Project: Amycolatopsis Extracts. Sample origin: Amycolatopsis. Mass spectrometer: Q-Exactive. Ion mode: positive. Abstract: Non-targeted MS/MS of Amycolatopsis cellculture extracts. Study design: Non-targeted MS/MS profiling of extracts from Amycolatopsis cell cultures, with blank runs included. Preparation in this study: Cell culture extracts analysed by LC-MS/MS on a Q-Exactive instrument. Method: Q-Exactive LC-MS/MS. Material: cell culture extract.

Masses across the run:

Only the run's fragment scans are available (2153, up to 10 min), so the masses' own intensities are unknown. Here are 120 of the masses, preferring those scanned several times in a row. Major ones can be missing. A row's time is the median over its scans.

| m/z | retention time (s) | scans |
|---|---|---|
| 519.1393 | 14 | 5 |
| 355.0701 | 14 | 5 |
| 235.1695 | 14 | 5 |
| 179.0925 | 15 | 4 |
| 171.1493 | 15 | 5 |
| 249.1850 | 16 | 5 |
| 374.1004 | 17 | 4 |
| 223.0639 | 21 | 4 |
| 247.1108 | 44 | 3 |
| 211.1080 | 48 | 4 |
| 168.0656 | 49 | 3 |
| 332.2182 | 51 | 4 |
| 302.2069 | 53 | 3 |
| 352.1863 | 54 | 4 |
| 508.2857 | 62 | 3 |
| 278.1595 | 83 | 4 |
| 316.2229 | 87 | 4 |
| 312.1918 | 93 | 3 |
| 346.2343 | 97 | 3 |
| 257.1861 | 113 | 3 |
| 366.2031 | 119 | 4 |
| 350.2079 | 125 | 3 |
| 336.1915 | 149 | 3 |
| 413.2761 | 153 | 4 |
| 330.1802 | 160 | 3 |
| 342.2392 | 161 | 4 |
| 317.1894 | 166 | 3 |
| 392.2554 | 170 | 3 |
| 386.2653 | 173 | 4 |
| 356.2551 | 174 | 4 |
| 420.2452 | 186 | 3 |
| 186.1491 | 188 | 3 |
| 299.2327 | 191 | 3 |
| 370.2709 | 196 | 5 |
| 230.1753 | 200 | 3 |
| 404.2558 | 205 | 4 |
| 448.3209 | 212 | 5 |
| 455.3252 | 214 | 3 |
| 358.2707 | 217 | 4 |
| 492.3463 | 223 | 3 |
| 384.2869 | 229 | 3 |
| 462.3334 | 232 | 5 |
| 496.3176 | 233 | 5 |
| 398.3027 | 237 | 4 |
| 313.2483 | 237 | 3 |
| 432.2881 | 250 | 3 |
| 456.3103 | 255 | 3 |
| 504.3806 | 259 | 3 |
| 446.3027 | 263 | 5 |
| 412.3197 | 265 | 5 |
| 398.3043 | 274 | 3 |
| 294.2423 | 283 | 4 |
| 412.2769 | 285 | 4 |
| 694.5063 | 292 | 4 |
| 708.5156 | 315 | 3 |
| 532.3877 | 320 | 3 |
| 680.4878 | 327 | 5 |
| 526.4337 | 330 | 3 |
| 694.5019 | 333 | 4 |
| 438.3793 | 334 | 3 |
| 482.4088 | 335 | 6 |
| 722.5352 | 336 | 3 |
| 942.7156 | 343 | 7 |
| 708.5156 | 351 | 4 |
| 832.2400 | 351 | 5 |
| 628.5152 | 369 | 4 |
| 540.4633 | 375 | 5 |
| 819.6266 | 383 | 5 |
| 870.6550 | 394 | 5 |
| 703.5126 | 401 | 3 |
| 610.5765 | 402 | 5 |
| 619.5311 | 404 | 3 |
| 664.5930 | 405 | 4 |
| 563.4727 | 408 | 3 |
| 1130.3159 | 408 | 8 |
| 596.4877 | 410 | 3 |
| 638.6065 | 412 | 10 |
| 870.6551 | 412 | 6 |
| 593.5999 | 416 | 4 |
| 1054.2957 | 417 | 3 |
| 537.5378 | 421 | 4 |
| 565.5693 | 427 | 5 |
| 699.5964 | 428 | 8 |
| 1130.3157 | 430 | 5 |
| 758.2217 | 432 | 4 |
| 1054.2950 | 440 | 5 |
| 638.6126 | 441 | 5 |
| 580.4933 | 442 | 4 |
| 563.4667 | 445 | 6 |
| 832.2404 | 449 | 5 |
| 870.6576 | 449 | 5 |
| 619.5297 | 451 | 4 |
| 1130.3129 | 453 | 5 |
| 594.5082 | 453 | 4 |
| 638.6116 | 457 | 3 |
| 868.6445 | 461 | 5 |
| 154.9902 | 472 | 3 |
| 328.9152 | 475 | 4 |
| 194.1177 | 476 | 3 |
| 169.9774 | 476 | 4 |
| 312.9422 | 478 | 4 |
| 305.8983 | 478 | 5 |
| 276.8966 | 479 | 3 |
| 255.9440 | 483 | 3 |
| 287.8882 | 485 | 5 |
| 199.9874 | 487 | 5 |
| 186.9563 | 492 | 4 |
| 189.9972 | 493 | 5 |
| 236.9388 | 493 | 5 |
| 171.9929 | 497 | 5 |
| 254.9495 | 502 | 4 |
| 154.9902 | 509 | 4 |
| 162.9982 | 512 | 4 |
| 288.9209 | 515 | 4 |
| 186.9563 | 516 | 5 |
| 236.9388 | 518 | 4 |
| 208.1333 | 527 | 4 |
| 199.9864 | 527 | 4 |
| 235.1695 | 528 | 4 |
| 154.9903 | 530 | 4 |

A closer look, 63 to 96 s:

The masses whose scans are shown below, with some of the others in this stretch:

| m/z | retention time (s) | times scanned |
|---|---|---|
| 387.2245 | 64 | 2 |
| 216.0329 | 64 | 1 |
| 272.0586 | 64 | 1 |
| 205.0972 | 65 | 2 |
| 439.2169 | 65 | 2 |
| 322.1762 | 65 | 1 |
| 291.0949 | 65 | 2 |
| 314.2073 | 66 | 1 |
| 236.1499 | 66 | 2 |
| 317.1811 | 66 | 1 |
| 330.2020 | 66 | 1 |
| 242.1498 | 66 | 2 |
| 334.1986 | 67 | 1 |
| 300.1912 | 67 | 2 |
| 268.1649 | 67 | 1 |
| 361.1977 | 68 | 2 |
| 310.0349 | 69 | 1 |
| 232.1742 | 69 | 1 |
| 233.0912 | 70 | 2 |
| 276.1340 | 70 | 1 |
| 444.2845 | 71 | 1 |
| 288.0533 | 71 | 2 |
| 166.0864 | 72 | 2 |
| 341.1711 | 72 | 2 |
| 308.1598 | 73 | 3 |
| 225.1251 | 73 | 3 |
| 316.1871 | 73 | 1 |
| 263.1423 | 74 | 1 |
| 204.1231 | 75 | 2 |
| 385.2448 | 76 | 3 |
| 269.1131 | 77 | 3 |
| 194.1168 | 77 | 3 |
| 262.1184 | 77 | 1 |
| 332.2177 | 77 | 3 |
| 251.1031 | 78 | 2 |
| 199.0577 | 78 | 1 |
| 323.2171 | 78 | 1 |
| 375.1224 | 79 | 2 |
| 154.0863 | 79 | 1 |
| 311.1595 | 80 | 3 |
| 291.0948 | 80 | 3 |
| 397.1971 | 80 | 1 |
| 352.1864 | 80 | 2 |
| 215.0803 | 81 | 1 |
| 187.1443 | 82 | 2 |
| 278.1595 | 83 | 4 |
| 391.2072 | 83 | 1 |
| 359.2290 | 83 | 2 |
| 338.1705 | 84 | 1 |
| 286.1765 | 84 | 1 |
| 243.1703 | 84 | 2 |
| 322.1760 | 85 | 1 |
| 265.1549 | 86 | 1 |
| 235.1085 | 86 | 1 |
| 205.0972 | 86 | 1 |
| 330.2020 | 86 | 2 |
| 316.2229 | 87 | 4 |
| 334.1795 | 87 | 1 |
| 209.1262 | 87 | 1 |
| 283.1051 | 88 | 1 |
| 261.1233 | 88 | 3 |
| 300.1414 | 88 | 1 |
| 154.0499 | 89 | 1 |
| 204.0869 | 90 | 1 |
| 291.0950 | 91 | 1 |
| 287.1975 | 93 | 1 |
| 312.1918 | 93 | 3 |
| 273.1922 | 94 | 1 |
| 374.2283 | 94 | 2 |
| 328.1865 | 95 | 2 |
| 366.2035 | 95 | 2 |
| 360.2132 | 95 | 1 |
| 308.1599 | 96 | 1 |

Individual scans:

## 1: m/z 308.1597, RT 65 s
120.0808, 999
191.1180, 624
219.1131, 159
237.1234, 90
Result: Likely formula C15H21N3O4 ([M+H]+, ion C15H22N3O4+). Class: Polypeptides.
Annotated peaks:
- 120.0808 C8H10N+ (C7H12N2O4 lost)
- 191.1180 C11H15N2O+ (C4H7NO3 lost)
- 219.1131 C12H15N2O2+ (C3H7NO2 lost)
- 237.1234 C12H17N2O3+ (C3H5NO lost)
Candidates for C15H21N3O4 [M+H]+, with the chance of each:
- Phe-Ala-Ala, CC(NC(=O)C(C)NC(=O)C(N)Cc1ccccc1)C(=O)O: 45%
- H-Ala-Phe-Ala-OH, CC(N)C(=O)NC(Cc1ccccc1)C(=O)NC(C)C(=O)O: 4%
- something else: 51%

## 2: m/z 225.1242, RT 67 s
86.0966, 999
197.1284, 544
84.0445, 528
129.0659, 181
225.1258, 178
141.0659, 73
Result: Ion formula C11H17N2O3+; adduct and structure open. Class: Carboxylic acids and derivatives.
Annotated peaks:
- 84.0445 C4H6NO+ (C7H11NO2 lost)
- 86.0966 C5H12N+ (C6H5NO3 lost)
- 129.0659 C5H9N2O2+ (C6H8O lost)
- 141.0659 C6H9N2O2+ (C5H8O lost)
- 197.1284 C10H17N2O2+ (CO lost)
- 225.1258 C11H17N2O3+ (precursor)
Candidates, with the chance of each:
- Pyroglutamylleucine, CC(C)CC(NC(=O)C1CCC(=O)N1)C(=O)O as [M+H-H2O]+: 14%
- CC(C)CC1NC(=O)C(CCC(=O)O)NC1=O as [M+H-H2O]+: 13%
- CC(C)CC1NC(=O)C2CC(=O)CN2C1=O as [M+H]+ (in silico): 3%
- something else: 70%

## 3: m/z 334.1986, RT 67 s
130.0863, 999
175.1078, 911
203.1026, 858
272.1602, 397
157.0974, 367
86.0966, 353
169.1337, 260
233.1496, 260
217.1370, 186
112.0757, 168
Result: Likely formula C14H27N3O6 ([M+H]+, ion C14H28N3O6+).
Annotated peaks:
- 86.0966 C5H12N+
- 112.0757 C6H10NO+
- 130.0863 C6H12NO2+
- 157.0974 C7H13N2O2+ (C7H15NO4 lost)
- 169.1337 C9H17N2O+ (C5H11NO5 lost)
- 175.1078 C7H15N2O3+ (C7H13NO3 lost)
- 203.1026 C8H15N2O4+ (C6H13NO2 lost)
- 233.1496 C10H21N2O4+ (C4H7NO2 lost)
- 272.1602 C12H22N3O4+ (C2H6O2 lost)

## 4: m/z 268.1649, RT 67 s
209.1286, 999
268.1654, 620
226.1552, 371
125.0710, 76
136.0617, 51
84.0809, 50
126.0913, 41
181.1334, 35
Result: Likely formula C13H21N3O3 ([M+H]+, ion C13H22N3O3+). Class: Carboxylic acids and derivatives.
Annotated peaks:
- 84.0809 C5H10N+ (C8H12N2O3 lost)
- 125.0710 C6H9N2O+ (C7H13NO2 lost)
- 126.0913 C7H12NO+ (C6H10N2O2 lost)
- 209.1286 C11H17N2O2+ (C2H5NO lost)
- 226.1552 C11H20N3O2+ (C2H2O lost)
- 268.1654 C13H22N3O3+ (precursor)
Candidates for C13H21N3O3 [M+H]+, with the chance of each:
- CC(=O)NCCCCC1NC(=O)C2CCCN2C1=O (in silico): 21%
- something else: 79%

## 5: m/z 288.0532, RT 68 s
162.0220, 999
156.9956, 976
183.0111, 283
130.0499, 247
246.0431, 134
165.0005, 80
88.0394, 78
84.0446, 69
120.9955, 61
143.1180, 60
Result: Likely formula C11H13NO6S ([M+H]+, ion C11H14NO6S+). Class: Carboxylic acids and derivatives.
Annotated peaks:
- 84.0446 C4H6NO+
- 88.0394 C3H6NO2+
- 120.9955 C3H5O3S+ (C8H9NO3 lost)
- 130.0499 C5H8NO3+ (C6H6O3S lost)
- 156.9956 C6H5O3S+ (C5H9NO3 lost)
- 162.0220 C5H8NO3S+ (C6H6O3 lost)
- 165.0005 C8H5O2S+ (C3H9NO4 lost)
- 183.0111 C8H7O3S+ (C3H7NO3 lost)
- 246.0431 C9H12NO5S+ (C2H2O lost)

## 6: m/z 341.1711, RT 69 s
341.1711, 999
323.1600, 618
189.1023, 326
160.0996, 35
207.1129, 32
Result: Tentative composition C16H25N2O6+.
Annotated peaks:
- 189.1023 C11H13N2O+ (C5H12O5 lost)
- 207.1129 C11H15N2O2+ (C5H10O4 lost)
- 323.1600 C16H23N2O5+ (H2O lost)
- 341.1711 C16H25N2O6+ (precursor)

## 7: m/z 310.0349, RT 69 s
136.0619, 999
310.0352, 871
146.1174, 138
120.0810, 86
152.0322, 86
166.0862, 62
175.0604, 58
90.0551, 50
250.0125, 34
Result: Appears at about the same time as scan 5, and together they fit one molecule, C11H13NO6S, as [M+H]+ there and [M+Na]+ here. That would make the ion C11H13NNaO6S+.

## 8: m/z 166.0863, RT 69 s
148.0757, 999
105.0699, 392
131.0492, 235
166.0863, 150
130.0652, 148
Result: Likely formula C9H11NO2 ([M+H]+, ion C9H12NO2+).
Annotated peaks:
- 105.0699 C8H9+ (CH3NO2 lost)
- 130.0652 C9H8N+ (2 H2O lost)
- 131.0492 C9H7O+ (H2O + NH3 lost)
- 148.0757 C9H10NO+ (H2O lost)
- 166.0863 C9H12NO2+ (precursor)
Candidates for C9H11NO2 [M+H]+, with the chance of each:
- 2-(Ethylamino)benzoic acid, CCNc1ccccc1C(=O)O: 19%
- 2-(Dimethylamino)benzoic acid, CN(C)c1ccccc1C(=O)O: 6%
- something else: 75%

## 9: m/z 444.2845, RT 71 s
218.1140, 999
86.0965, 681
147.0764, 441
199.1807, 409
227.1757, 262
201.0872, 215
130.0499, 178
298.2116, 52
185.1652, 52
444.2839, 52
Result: Likely formula C20H37N5O6 ([M+H]+, ion C20H38N5O6+).
Annotated peaks:
- 86.0965 C5H12N+
- 130.0499 C5H8NO3+
- 147.0764 C5H11N2O3+
- 185.1652 C10H21N2O+
- 199.1807 C11H23N2O+
- 201.0872 C8H13N2O4+
- 218.1140 C8H16N3O4+
- 227.1757 C12H23N2O2+
- 298.2116 C15H28N3O3+ (C5H10N2O3 lost)
- 444.2839 C20H38N5O6+ (precursor)

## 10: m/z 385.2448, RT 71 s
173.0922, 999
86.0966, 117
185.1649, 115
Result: Likely formula C18H32N4O5 ([M+H]+, ion C18H33N4O5+).
Annotated peaks:
- 86.0966 C5H12N+
- 173.0922 C7H13N2O3+
- 185.1649 C10H21N2O+
Candidates for C18H32N4O5 [M+H]+, with the chance of each:
- CC(C)CC(NC(=O)C(N)C(C)C)C(=O)N1CCCC1C(=O)NCC(=O)O: 27%
- CCC(C)C(NC(=O)C(N)C(C)C)C(=O)N1CCCC1C(=O)NCC(=O)O (in silico): 8%
- CC(C)CC(N)C(=O)NC(C(=O)N1CCCC1C(=O)NCC(=O)O)C(C)C (in silico): 3%
- CCC(C)C(N)C(=O)NC(C(=O)N1CCCC1C(=O)NCC(=O)O)C(C)C (in silico): 3%
- something else: 59%

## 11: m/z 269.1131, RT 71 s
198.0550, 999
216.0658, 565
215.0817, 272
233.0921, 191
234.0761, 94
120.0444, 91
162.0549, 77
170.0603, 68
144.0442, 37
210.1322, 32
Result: Likely formula C12H16N2O5 ([M+H]+, ion C12H17N2O5+).
Annotated peaks:
- 120.0444 C7H6NO+ (C5H11NO4 lost)
- 162.0549 C9H8NO2+ (C3H9NO3 lost)
- 170.0603 C11H8NO+
- 198.0550 C12H8NO2+
- 215.0817 C12H11N2O2+ (3 H2O lost)
- 216.0658 C12H10NO3+ (2 H2O + NH3 lost)
- 233.0921 C12H13N2O3+ (2 H2O lost)
- 234.0761 C12H12NO4+ (H2O + NH3 lost)
Candidates for C12H16N2O5 [M+H]+, with the chance of each:
- NC(=O)c1ccccc1NC1OCC(O)C(O)C1O (in silico): 10%
- something else: 90%

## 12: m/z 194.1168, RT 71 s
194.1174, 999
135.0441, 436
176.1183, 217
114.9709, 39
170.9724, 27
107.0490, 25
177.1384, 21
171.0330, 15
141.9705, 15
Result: Tentative composition C11H16NO2+.
Annotated peaks:
- 107.0490 C7H7O+ (C4H9NO lost)
- 135.0441 C8H7O2+ (C3H9N lost)
- 194.1174 C11H16NO2+ (precursor)

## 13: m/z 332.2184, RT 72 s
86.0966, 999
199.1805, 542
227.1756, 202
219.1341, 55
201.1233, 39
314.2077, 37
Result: Likely formula C15H29N3O5 ([M+H]+, ion C15H30N3O5+). Class: Polypeptides.
Annotated peaks:
- 86.0966 C5H12N+
- 199.1805 C11H23N2O+ (C4H7NO4 lost)
- 219.1341 C9H19N2O4+ (C6H11NO lost)
- 227.1756 C12H23N2O2+ (C3H7NO3 lost)

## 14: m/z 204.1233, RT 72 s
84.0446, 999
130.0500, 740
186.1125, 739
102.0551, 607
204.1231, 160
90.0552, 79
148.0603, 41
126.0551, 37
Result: Ion formula C9H18NO4+; adduct and structure open. Class: Carboxylic acids and derivatives.
Annotated peaks:
- 84.0446 C4H6NO+ (C5H12O3 lost)
- 90.0552 C3H8NO2+ (C6H10O2 lost)
- 102.0551 C4H8NO2+ (C5H10O2 lost)
- 130.0500 C5H8NO3+ (C4H10O lost)
- 148.0603 C5H10NO4+ (C4H8 lost)
- 186.1125 C9H16NO3+ (H2O lost)
- 204.1231 C9H18NO4+ (precursor)

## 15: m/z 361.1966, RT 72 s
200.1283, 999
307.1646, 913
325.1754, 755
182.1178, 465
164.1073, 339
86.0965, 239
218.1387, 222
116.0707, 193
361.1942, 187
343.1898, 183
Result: Likely formula C16H28N2O7 ([M+H]+, ion C16H29N2O7+). Class: Carboxylic acids and derivatives.
Annotated peaks:
- 86.0965 C5H12N+
- 116.0707 C5H10NO2+
- 164.1073 C10H14NO+ (C6H15NO6 lost)
- 182.1178 C10H16NO2+ (C6H13NO5 lost)
- 200.1283 C10H18NO3+ (C6H11NO4 lost)
- 218.1387 C10H20NO4+ (C6H9NO3 lost)
- 307.1646 C16H23N2O4+ (3 H2O lost)
- 325.1754 C16H25N2O5+ (2 H2O lost)
- 361.1942 C16H29N2O7+ (precursor)

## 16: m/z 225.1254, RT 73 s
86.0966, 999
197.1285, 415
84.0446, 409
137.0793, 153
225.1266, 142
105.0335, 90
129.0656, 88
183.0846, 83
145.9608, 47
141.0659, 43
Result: By mass alone: 86.0966 C5H12N+, 84.0446 C4H6NO+. Possible markers: 86.0966 (leucine or isoleucine immonium), 84.0446 (glutamate or glutamine fragment).

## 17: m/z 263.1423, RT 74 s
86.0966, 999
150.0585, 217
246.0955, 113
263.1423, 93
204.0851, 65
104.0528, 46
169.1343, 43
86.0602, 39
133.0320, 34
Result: Likely Leu-met, CSCCC(NC(=O)C(N)CC(C)C)C(=O)O or a close isomer (C11H22N2O3S, [M+H]+). Class: Carboxylic acids and derivatives.
Annotated peaks:
- 86.0966 C5H12N+ (C6H11NO3S lost)
- 104.0528 C4H10NS+ (C7H13NO3 lost)
- 150.0585 C5H12NO2S+ (C6H11NO lost)
- 169.1343 C9H17N2O+ (C2H6O2S lost)
- 263.1423 C11H23N2O3S+ (precursor)
Candidates for C11H22N2O3S [M+H]+, with the chance of each:
- Leu-met, CSCCC(NC(=O)C(N)CC(C)C)C(=O)O: 25%
- H-Ile-Met-OH, CCC(C)C(N)C(=O)NC(CCSC)C(=O)O: 7%
- something else: 68%

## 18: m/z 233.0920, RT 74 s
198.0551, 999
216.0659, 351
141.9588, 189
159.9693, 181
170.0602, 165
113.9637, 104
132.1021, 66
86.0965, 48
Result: Ion formula C12H13N2O3+; adduct and structure open. This ion alone may not settle the call.
Annotated peaks:
- 170.0602 C11H8NO+ (CH5NO2 lost)
- 198.0551 C12H8NO2+ (H2O + NH3 lost)
- 216.0659 C12H10NO3+ (NH3 lost)

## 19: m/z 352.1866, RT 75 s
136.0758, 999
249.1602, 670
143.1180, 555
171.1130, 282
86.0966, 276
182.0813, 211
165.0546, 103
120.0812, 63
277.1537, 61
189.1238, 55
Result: Tentatively Tyr-Leu-Gly, CC(C)CC(NC(=O)C(N)Cc1ccc(O)cc1)C(=O)NCC(=O)O or a related isomer (C17H25N3O5, [M+H]+).
Annotated peaks:
- 86.0966 C5H12N+
- 120.0812 C8H10N+
- 136.0758 C8H10NO+
- 143.1180 C7H15N2O+
- 165.0546 C9H9O3+ (C8H17N3O2 lost)
- 171.1130 C8H15N2O2+ (C9H11NO3 lost)
- 182.0813 C9H12NO3+ (C8H14N2O2 lost)
- 189.1238 C8H17N2O3+ (C9H9NO2 lost)
- 249.1602 C14H21N2O2+ (C3H5NO3 lost)
- 277.1537 C15H21N2O3+ (C2H5NO2 lost)
Candidates for C17H25N3O5 [M+H]+, with the chance of each:
- Tyr-Leu-Gly, CC(C)CC(NC(=O)C(N)Cc1ccc(O)cc1)C(=O)NCC(=O)O: 40%
- Tyr-Ile-Gly, CCC(C)C(NC(=O)C(N)Cc1ccc(O)cc1)C(=O)NCC(=O)O: 11%
- something else: 49%

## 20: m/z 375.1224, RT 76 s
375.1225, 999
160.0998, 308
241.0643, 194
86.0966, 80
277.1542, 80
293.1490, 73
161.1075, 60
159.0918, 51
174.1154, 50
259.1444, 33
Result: Formula candidates: C15H23N2O7S+ 0.59. The first would be C15H22N2O7S as [M+H]+. Assuming C15H23N2O7S+: fragment formulas: 293.1490 C15H21N2O4+, 277.1542 C15H21N2O3+, 241.0643 C10H13N2O3S+, 161.1075 C10H13N2+, 159.0918 C10H11N2+, 86.0966 C5H12N+.

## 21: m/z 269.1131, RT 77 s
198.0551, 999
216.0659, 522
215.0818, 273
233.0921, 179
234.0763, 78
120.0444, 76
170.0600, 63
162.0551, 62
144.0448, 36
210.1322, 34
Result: Likely formula C12H16N2O5 ([M+H]+, ion C12H17N2O5+).
Annotated peaks:
- 120.0444 C7H6NO+ (C5H11NO4 lost)
- 162.0551 C9H8NO2+ (C3H9NO3 lost)
- 170.0600 C11H8NO+
- 198.0551 C12H8NO2+
- 215.0818 C12H11N2O2+ (3 H2O lost)
- 216.0659 C12H10NO3+ (2 H2O + NH3 lost)
- 233.0921 C12H13N2O3+ (2 H2O lost)
- 234.0763 C12H12NO4+ (H2O + NH3 lost)
Candidates for C12H16N2O5 [M+H]+, with the chance of each:
- NC(=O)c1ccccc1NC1OCC(O)C(O)C1O (in silico): 10%
- something else: 90%

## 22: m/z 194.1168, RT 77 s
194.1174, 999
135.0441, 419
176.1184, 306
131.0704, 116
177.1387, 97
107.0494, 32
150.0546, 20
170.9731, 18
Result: Tentative composition C11H16NO2+.

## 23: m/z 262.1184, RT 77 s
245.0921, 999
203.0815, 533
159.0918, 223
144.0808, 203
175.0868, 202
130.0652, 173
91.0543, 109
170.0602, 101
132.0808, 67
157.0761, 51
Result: Tentative: Trp-gly (C13H15N3O3, [M+H]+), NC(Cc1c[nH]c2ccccc12)C(O)=NCC(=O)O, or a close isomer. Compound class: Organic acids and derivatives > Carboxylic acids and derivatives.
Annotated peaks:
- 130.0652 C9H8N+ (C4H8N2O3 lost)
- 132.0808 C9H10N+ (C4H6N2O3 lost)
- 144.0808 C10H10N+ (C3H6N2O3 lost)
- 159.0918 C10H11N2+ (C3H5NO3 lost)
- 170.0602 C11H8NO+ (C2H8N2O2 lost)
- 203.0815 C11H11N2O2+ (C2H5NO lost)
- 245.0921 C13H13N2O3+ (NH3 lost)

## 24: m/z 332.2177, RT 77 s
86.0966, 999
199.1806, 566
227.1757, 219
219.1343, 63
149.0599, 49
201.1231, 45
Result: Likely formula C15H29N3O5 ([M+H]+, ion C15H30N3O5+). Class: Polypeptides.
Annotated peaks:
- 86.0966 C5H12N+
- 149.0599 C9H9O2+
- 199.1806 C11H23N2O+ (C4H7NO4 lost)
- 201.1231 C9H17N2O3+ (C6H13NO2 lost)
- 219.1343 C9H19N2O4+ (C6H11NO lost)
- 227.1757 C12H23N2O2+ (C3H7NO3 lost)
Candidates for C15H29N3O5 [M+H]+, with the chance of each:
- Ile-Ile-Ser, CCC(C)C(N)C(=O)NC(C(=O)NC(CO)C(=O)O)C(C)CC: 9%
- Ile-Leu-Ser, CCC(C)C(N)C(=O)NC(CC(C)C)C(=O)NC(CO)C(=O)O: 8%
- Leu-Ile-Ser, CCC(C)C(NC(=O)C(N)CC(C)C)C(=O)NC(CO)C(=O)O: 7%
- Leu-Leu-Ser, CC(C)CC(N)C(=O)NC(CC(C)C)C(=O)NC(CO)C(=O)O: 5%
- something else: 71%

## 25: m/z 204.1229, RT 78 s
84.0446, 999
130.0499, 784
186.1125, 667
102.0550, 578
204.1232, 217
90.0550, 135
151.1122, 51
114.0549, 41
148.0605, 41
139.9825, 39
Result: Ion formula C9H18NO4+; adduct and structure open. Class: Carboxylic acids and derivatives.
Annotated peaks:
- 84.0446 C4H6NO+ (C5H12O3 lost)
- 90.0550 C3H8NO2+ (C6H10O2 lost)
- 102.0550 C4H8NO2+ (C5H10O2 lost)
- 114.0549 C5H8NO2+ (C4H10O2 lost)
- 130.0499 C5H8NO3+ (C4H10O lost)
- 148.0605 C5H10NO4+ (C4H8 lost)
- 186.1125 C9H16NO3+ (H2O lost)
- 204.1232 C9H18NO4+ (precursor)

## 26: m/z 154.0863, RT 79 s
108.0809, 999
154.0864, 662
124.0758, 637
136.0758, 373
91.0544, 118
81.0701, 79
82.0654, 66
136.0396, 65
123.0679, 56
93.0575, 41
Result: Ion formula C8H12NO2+; adduct and structure open.
Annotated peaks:
- 81.0701 C6H9+ (C2H3NO2 lost)
- 82.0654 C5H8N+ (C3H4O2 lost)
- 91.0544 C7H7+ (CH5NO2 lost)
- 108.0809 C7H10N+ (CH2O2 lost)
- 124.0758 C7H10NO+ (CH2O lost)
- 136.0758 C8H10NO+ (H2O lost)
- 154.0864 C8H12NO2+ (precursor)

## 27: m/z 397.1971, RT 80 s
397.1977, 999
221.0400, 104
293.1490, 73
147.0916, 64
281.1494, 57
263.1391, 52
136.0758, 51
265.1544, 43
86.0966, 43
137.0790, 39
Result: Losses from the precursor: C5H8O4 to 265.1544. By mass alone: 147.0916 C9H11N2+, 86.0966 C5H12N+. Possible markers: 86.0966 (leucine or isoleucine immonium). Formula candidates: C19H29N2O7+ 0.30.

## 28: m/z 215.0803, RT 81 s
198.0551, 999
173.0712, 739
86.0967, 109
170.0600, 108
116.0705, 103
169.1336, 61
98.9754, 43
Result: Losses from the precursor: CH3NO to 170.0600.

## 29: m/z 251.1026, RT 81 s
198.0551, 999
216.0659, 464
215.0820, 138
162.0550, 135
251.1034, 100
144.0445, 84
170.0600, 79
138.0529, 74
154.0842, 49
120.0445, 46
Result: Ion formula C12H15N2O4+; adduct and structure open.
Annotated peaks:
- 120.0445 C7H6NO+ (C5H9NO3 lost)
- 144.0445 C9H6NO+ (C3H9NO3 lost)
- 162.0550 C9H8NO2+ (C3H7NO2 lost)
- 170.0600 C11H8NO+
- 198.0551 C12H8NO2+ (2 H2O + NH3 lost)
- 215.0820 C12H11N2O2+ (2 H2O lost)
- 216.0659 C12H10NO3+ (H2O + NH3 lost)
- 251.1034 C12H15N2O4+ (precursor)

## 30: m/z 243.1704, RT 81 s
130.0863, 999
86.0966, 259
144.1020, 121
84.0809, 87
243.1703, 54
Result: Likely formula C12H22N2O3 ([M+H]+, ion C12H23N2O3+). Class: Carboxylic acids and derivatives.
Annotated peaks:
- 84.0809 C5H10N+ (C7H13NO3 lost)
- 86.0966 C5H12N+ (C7H11NO3 lost)
- 130.0863 C6H12NO2+ (C6H11NO lost)
- 144.1020 C7H14NO2+ (C5H9NO lost)
- 243.1703 C12H23N2O3+ (precursor)

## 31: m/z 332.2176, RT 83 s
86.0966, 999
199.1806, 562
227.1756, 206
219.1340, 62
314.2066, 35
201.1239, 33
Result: Likely formula C15H29N3O5 ([M+H]+, ion C15H30N3O5+). Class: Polypeptides.
Annotated peaks:
- 86.0966 C5H12N+
- 199.1806 C11H23N2O+ (C4H7NO4 lost)
- 219.1340 C9H19N2O4+ (C6H11NO lost)
- 227.1756 C12H23N2O2+ (C3H7NO3 lost)
Candidates for C15H29N3O5 [M+H]+, with the chance of each:
- Ile-Ile-Ser, CCC(C)C(N)C(=O)NC(C(=O)NC(CO)C(=O)O)C(C)CC: 9%
- Ile-Leu-Ser, CCC(C)C(N)C(=O)NC(CC(C)C)C(=O)NC(CO)C(=O)O: 8%
- Leu-Ile-Ser, CCC(C)C(NC(=O)C(N)CC(C)C)C(=O)NC(CO)C(=O)O: 7%
- Leu-Leu-Ser, CC(C)CC(N)C(=O)NC(CC(C)C)C(=O)NC(CO)C(=O)O: 5%
- something else: 71%

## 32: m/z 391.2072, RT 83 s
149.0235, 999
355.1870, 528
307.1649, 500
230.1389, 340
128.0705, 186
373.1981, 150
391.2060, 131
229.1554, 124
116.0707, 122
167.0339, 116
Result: Tentative composition C17H31N2O8+.
Annotated peaks:
- 116.0707 C5H10NO2+
- 128.0705 C6H10NO2+
- 149.0235 C8H5O3+
- 167.0339 C8H7O4+
- 229.1554 C11H21N2O3+ (C6H10O5 lost)
- 230.1389 C11H20NO4+ (C6H11NO4 lost)
- 307.1649 C16H23N2O4+
- 355.1870 C17H27N2O6+ (2 H2O lost)
- 373.1981 C17H29N2O7+ (H2O lost)
- 391.2060 C17H31N2O8+ (precursor)

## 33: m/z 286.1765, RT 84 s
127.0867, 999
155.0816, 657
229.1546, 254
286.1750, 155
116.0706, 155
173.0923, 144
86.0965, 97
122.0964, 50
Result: Likely formula C13H23N3O4 ([M+H]+, ion C13H24N3O4+). Class: Polypeptides.
Annotated peaks:
- 86.0965 C5H12N+
- 116.0706 C5H10NO2+ (C8H14N2O2 lost)
- 122.0964 C8H12N+ (C5H12N2O4 lost)
- 127.0867 C6H11N2O+ (C7H13NO3 lost)
- 155.0816 C7H11N2O2+ (C6H13NO2 lost)
- 173.0923 C7H13N2O3+ (C6H11NO lost)
- 229.1546 C11H21N2O3+ (C2H3NO lost)
- 286.1750 C13H24N3O4+ (precursor)
Candidates for C13H23N3O4 [M+H]+, with the chance of each:
- Gly-Pro-Leu, CC(C)CC(NC(=O)C1CCCN1C(=O)CN)C(=O)O: 23%
- Gly-Pro-Ile, CCC(C)C(NC(=O)C1CCCN1C(=O)CN)C(=O)O: 19%
- something else: 58%

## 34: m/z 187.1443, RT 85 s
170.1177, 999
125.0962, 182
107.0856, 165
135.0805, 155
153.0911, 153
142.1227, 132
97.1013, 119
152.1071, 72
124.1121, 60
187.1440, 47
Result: Ion formula C9H19N2O2+; adduct and structure open.
Annotated peaks:
- 97.1013 C7H13+ (C2H6N2O2 lost)
- 107.0856 C8H11+
- 124.1121 C8H14N+ (CH5NO2 lost)
- 125.0962 C8H13O+ (CH6N2O lost)
- 142.1227 C8H16NO+ (CH3NO lost)
- 152.1071 C9H14NO+ (H2O + NH3 lost)
- 170.1177 C9H16NO2+ (NH3 lost)
- 187.1440 C9H19N2O2+ (precursor)
Candidates for C9H18N2O2 [M+H]+, with the chance of each:
- nonanediamide, NC(=O)CCCCCCCC(N)=O: 37%
- something else: 63%

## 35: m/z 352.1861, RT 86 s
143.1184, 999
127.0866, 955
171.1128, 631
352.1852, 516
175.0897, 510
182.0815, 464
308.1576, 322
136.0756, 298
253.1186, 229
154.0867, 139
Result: Likely formula C17H25N3O5 ([M+H]+, ion C17H26N3O5+).
Annotated peaks:
- 127.0866 C6H11N2O+
- 136.0756 C8H10NO+
- 143.1184 C7H15N2O+
- 154.0867 C8H12NO2+ (C9H14N2O3 lost)
- 171.1128 C8H15N2O2+ (C9H11NO3 lost)
- 182.0815 C9H12NO3+ (C8H14N2O2 lost)
- 253.1186 C12H17N2O4+ (C5H9NO lost)
- 352.1852 C17H26N3O5+ (precursor)

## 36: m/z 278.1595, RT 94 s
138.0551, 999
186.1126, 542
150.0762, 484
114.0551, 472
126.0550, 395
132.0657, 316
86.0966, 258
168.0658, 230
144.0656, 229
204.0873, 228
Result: Tentative composition C12H24NO6+.
Annotated peaks:
- 86.0966 C5H12N+ (C7H12O6 lost)
- 114.0551 C5H8NO2+ (C7H16O4 lost)
- 126.0550 C6H8NO2+
- 132.0657 C5H10NO3+ (C7H14O3 lost)
- 138.0551 C7H8NO2+
- 144.0656 C6H10NO3+ (C6H14O3 lost)
- 150.0762 C5H12NO4+ (C7H12O2 lost)
- 186.1126 C9H16NO3+ (C3H8O3 lost)
- 204.0873 C8H14NO5+ (C4H10O lost)

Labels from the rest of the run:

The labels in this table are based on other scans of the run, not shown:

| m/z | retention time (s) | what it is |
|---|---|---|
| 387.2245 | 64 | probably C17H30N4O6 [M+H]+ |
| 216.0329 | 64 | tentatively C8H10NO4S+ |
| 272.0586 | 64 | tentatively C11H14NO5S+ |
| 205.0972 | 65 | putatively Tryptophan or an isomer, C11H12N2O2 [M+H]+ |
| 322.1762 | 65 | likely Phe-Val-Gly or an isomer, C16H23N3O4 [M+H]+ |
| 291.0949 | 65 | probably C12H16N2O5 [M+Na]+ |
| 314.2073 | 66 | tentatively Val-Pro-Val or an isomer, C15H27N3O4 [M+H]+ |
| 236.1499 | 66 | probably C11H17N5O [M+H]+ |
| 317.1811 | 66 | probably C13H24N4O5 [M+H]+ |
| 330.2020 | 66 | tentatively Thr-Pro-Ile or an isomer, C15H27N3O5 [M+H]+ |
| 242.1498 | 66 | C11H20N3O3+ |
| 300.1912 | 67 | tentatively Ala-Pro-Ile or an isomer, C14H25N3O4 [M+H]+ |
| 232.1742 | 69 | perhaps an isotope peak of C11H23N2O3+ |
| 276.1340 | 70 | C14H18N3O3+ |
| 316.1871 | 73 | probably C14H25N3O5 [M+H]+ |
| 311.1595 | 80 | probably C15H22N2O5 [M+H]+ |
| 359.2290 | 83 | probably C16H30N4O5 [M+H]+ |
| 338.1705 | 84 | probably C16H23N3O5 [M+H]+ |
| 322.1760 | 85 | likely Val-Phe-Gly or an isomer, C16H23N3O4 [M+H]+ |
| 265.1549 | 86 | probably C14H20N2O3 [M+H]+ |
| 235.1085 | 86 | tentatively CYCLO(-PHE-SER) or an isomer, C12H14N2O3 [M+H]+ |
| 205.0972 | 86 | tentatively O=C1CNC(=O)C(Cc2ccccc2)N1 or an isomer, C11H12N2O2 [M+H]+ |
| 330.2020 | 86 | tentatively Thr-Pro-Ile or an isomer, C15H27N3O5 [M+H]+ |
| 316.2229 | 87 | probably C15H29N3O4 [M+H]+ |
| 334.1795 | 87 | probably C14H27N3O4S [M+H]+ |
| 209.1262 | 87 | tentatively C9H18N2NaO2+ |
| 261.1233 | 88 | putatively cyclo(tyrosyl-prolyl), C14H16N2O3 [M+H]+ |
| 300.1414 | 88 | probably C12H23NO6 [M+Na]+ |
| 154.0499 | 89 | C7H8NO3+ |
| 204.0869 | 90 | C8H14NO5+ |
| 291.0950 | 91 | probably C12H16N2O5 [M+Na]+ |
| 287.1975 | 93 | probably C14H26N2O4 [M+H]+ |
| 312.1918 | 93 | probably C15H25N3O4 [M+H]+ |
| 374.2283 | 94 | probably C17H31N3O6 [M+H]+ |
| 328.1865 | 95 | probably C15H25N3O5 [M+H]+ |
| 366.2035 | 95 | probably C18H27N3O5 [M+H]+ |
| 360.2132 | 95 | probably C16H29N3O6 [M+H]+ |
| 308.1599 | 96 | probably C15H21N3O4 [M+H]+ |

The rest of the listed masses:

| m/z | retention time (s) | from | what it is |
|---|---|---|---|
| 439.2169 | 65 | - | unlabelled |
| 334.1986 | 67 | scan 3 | probably C14H27N3O6 [M+H]+ |
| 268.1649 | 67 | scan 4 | probably C13H21N3O3 [M+H]+ |
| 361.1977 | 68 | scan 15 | probably C16H28N2O7 [M+H]+ |
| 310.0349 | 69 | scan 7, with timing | probably [M+Na]+ of the molecule that gives 288.0533 (C11H13NO6S) |
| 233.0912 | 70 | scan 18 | probably C12H13N2O3+ |
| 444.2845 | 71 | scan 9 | probably C20H37N5O6 [M+H]+ |
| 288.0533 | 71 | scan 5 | probably C11H13NO6S [M+H]+ |
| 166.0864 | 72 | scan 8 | probably C9H11NO2 [M+H]+ |
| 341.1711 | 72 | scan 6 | tentatively C16H25N2O6+ |
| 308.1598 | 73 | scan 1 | probably C15H21N3O4 [M+H]+ |
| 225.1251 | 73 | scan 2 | C11H17N2O3+ |
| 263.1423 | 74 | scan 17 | likely Leu-met or an isomer, C11H22N2O3S [M+H]+ |
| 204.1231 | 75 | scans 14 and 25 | C9H18NO4+ |
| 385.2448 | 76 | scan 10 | probably C18H32N4O5 [M+H]+ |
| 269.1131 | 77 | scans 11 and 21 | probably C12H16N2O5 [M+H]+ |
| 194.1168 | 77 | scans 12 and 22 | tentatively C11H16NO2+ |
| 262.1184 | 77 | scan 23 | tentatively Trp-gly or an isomer, C13H15N3O3 [M+H]+ |
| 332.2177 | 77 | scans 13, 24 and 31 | probably C15H29N3O5 [M+H]+ |
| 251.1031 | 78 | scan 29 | C12H15N2O4+ |
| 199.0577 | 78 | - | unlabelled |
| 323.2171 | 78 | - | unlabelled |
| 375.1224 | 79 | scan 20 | unlabelled |
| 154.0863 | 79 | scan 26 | C8H12NO2+ |
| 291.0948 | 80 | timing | probably [M+Na]+ of the molecule that gives 269.1131 (C12H16N2O5) |
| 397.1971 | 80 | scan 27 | unlabelled |
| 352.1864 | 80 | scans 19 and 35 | tentatively Tyr-Leu-Gly or an isomer, C17H25N3O5 [M+H]+ |
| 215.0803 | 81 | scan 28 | unlabelled |
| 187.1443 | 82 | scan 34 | C9H19N2O2+ |
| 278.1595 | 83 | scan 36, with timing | probably [M+H]+ of the molecule that gives 300.1414 (C12H23NO6) |
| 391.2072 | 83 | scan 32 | tentatively C17H31N2O8+ |
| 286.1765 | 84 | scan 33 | probably C13H23N3O4 [M+H]+ |
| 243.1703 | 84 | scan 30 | probably C12H22N2O3 [M+H]+ |
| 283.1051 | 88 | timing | probably [M+Na]+ of the molecule that gives 261.1233 (putatively cyclo(tyrosyl-prolyl)) |
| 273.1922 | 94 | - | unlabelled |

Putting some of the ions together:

- At 71 s, 2 masses probably come from one molecule, C11H13NO6S: 288.0533 [M+H]+ and 310.0349 [M+Na]+.
- At 77 s, 2 masses probably come from one molecule, C12H16N2O5: 269.1131 [M+H]+ and 291.0948 [M+Na]+.
- At 88 s, 2 masses probably come from one molecule, putatively cyclo(tyrosyl-prolyl) (C14H16N2O3): 261.1233 [M+H]+ and 283.1051 [M+Na]+.
- At 88 s, 2 masses probably come from one molecule, C12H23NO6: 300.1414 [M+Na]+ and 278.1595 [M+H]+.